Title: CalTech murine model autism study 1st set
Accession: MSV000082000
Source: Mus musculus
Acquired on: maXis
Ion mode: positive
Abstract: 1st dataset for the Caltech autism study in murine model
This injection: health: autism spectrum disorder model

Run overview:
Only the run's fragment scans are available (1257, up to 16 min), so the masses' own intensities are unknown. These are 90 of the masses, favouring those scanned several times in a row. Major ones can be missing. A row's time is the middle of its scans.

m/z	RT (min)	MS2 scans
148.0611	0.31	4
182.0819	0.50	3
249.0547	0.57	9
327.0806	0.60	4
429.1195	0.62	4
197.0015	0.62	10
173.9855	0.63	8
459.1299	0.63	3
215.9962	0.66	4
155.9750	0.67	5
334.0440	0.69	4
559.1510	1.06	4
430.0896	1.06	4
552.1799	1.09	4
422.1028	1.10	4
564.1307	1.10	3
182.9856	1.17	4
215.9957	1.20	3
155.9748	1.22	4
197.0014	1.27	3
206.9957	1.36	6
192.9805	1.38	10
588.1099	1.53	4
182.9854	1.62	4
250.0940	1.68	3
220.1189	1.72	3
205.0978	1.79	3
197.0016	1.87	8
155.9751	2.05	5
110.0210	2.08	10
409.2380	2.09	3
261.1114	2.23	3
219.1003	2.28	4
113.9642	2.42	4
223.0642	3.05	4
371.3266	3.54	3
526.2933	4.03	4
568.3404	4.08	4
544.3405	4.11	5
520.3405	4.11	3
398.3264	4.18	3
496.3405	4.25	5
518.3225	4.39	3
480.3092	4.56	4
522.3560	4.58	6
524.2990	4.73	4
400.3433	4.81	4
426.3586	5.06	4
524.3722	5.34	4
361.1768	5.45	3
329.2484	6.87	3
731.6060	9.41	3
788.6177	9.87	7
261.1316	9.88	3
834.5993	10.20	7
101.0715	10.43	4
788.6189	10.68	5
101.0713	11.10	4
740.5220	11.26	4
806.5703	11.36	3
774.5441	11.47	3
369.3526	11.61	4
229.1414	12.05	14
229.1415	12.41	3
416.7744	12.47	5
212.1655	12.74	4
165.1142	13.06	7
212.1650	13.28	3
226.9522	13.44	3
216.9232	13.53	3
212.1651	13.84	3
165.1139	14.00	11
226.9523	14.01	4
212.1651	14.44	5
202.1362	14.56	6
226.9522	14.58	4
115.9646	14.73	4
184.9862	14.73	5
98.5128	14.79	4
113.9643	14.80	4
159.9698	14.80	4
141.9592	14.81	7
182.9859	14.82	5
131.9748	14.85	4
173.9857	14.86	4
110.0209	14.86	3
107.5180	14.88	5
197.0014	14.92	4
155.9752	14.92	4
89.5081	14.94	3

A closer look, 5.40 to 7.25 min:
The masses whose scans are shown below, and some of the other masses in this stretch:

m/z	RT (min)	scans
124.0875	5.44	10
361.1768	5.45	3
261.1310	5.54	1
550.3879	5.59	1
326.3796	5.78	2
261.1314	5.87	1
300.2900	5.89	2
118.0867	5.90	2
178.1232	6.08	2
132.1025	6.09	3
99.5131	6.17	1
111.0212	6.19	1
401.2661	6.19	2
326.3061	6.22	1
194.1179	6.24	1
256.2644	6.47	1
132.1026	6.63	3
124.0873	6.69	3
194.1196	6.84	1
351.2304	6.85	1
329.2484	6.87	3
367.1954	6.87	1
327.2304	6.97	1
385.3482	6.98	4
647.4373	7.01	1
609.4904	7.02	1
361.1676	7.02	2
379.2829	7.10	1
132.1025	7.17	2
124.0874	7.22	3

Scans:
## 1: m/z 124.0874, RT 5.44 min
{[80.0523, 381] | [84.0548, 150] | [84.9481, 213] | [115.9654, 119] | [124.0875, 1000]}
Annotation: Tentative composition C6H10N3+. A better scan would help confirm this.

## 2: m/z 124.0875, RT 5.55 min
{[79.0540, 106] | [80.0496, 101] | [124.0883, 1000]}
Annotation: Tentative composition C6H10N3+. A better scan would help confirm this.

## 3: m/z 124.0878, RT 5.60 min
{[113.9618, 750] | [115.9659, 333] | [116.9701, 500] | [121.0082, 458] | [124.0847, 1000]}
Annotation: Tentative composition C6H10N3+. A better scan would help confirm this.

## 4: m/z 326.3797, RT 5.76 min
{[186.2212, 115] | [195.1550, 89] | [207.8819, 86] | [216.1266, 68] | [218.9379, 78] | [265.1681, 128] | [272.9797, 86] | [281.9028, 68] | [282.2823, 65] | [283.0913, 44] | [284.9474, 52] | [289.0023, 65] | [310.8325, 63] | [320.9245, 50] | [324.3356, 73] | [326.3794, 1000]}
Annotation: Tentative composition C22H48N+. A better scan would help confirm this.

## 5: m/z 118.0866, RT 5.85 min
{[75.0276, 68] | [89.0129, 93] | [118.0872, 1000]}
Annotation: Composition C5H12NO2+; not identified further. A better scan would help confirm this.

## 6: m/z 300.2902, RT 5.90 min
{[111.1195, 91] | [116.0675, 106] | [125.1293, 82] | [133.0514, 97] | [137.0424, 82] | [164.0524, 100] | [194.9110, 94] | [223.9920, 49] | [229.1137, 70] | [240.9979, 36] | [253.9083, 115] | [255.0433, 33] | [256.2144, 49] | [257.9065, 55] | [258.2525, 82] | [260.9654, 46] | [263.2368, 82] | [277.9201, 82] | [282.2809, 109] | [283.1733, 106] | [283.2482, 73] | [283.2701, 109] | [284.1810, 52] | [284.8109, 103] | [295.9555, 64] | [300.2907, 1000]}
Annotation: Tentative composition C18H38NO2+.

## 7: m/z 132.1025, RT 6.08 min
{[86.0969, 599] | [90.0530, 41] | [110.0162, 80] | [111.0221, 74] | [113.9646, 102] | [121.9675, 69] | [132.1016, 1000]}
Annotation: [M+H]+ of C6H13NO2; a weak lead is Leucine, CC(C)CC(N)C(=O)O or something close to it. Class: Carboxylic acids and derivatives. A better scan would help confirm this.
Peaks:
86.0969: C5H12N+
132.1016: C6H14NO2+ precursor

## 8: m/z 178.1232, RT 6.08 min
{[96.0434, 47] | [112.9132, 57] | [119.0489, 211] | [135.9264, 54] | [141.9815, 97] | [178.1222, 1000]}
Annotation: Tentative composition C11H16NO+.
Peaks:
96.0434: C5H6NO+
119.0489: C8H7O+
178.1222: C11H16NO+ precursor

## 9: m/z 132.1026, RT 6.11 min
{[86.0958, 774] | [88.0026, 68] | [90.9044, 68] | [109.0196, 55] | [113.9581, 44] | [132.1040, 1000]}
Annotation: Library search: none. Formula candidates: C6H14NO2+ 0.17. Precursor loses CH2O2 to 86.0958. Low-mass fragments fit 86.0958 C5H12N+. Possible markers: 86.0958 (leucine or isoleucine immonium).

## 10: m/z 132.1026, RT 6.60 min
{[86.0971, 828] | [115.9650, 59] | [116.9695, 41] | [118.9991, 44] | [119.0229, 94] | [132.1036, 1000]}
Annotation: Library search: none. Formula candidates: C6H14NO2+ 0.21. Precursor loses CH2O2 to 86.0971. Low-mass fragments fit 86.0971 C5H12N+. Possible markers: 86.0971 (leucine or isoleucine immonium).

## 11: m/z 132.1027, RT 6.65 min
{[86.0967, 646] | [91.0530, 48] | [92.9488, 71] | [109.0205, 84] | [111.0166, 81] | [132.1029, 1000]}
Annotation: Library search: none. Formula candidates: C6H14NO2+ 0.13. Precursor loses CH2O2 to 86.0967. Low-mass fragments fit 86.0967 C5H12N+. Possible markers: 86.0967 (leucine or isoleucine immonium).

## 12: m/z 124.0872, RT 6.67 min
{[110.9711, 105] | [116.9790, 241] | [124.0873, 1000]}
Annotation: Tentative composition C6H10N3+. A better scan would help confirm this.

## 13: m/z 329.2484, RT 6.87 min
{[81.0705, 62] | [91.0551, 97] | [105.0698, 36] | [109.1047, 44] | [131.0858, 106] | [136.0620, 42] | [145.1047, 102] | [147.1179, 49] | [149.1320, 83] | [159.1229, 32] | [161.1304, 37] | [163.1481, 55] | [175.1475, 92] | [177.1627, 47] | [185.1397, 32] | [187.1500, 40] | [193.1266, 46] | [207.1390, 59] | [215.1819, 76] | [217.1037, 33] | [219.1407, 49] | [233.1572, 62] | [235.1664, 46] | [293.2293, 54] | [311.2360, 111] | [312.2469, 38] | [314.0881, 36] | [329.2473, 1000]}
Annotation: Composition C22H33O2+; not identified further.

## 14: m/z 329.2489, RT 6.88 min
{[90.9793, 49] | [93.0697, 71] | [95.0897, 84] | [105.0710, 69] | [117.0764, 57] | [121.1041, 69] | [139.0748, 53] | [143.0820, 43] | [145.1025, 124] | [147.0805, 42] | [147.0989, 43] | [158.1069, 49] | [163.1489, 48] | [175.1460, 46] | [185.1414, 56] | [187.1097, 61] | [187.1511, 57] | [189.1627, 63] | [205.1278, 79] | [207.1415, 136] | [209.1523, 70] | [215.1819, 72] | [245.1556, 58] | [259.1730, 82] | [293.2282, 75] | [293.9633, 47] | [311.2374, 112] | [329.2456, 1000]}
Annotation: Composition C22H33O2+; not identified further. A better scan would help confirm this.

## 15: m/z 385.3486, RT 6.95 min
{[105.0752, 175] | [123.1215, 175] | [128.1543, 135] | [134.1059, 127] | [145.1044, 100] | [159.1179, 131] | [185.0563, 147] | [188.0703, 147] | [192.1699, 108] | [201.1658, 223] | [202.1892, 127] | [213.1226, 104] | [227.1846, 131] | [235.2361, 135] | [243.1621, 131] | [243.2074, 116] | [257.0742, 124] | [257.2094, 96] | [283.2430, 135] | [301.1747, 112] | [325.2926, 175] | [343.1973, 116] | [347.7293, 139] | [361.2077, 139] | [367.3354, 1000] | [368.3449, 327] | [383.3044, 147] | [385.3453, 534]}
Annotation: Tentative composition C27H45O+. A better scan would help confirm this.

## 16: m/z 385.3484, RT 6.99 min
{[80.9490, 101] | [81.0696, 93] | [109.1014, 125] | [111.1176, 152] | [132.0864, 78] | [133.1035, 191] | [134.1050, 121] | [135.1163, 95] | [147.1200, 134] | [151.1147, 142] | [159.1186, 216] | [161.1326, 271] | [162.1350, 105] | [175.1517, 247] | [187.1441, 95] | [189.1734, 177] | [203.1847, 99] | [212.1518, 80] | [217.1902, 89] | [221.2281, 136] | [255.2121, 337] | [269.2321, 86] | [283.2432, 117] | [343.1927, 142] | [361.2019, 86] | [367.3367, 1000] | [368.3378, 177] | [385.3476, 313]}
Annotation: Tentative composition C27H45O+.

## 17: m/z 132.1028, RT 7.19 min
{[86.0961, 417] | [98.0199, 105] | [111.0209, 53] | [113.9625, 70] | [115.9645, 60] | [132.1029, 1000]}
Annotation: Ion C6H14NO2+, likely [M+H]+ of C6H13NO2; structure open. A better scan would help confirm this.
Possible structures for C6H13NO2 [M+H]+ (probability):
Leucine, CC(C)CC(N)C(=O)O 14%
Isoleucine, CCC(C)C(N)C(=O)O 4%
none of these 82%
Peaks:
86.0961: C5H12N+
132.1029: C6H14NO2+ precursor

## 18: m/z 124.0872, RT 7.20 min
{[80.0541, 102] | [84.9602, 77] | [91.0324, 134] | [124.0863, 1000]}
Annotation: Tentative composition C6H10N3+.

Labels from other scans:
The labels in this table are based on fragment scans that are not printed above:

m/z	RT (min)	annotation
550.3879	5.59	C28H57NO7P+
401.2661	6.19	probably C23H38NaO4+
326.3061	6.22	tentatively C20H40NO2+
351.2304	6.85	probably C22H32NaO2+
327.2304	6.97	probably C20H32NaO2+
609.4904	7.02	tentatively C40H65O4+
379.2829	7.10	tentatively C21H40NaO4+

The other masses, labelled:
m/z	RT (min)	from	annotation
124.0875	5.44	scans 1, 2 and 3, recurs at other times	tentatively C6H10N3+ (perhaps background, or a peak's tail)
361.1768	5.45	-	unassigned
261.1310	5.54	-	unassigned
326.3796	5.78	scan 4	tentatively C22H48N+
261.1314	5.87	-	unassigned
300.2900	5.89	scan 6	tentatively C18H38NO2+
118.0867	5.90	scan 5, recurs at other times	probably C5H12NO2+ (perhaps background, or a peak's tail)
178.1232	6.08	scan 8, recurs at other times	tentatively C11H16NO+ (perhaps background, or a peak's tail)
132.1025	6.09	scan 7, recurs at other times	tentatively Leucine or an isomer, C6H13NO2 [M+H]+ (perhaps background, or a peak's tail)
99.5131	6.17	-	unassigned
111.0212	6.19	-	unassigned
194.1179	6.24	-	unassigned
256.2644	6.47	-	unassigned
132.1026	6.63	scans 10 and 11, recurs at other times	unassigned (perhaps background, or a peak's tail)
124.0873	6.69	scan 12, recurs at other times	tentatively C6H10N3+ (perhaps background, or a peak's tail)
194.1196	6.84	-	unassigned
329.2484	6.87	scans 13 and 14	probably C22H33O2+
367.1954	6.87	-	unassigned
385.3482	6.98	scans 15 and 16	tentatively C27H45O+
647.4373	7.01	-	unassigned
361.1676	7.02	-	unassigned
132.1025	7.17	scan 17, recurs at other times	probably C6H13NO2 [M+H]+ (perhaps background, or a peak's tail)
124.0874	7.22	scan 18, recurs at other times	tentatively C6H10N3+ (perhaps background, or a peak's tail)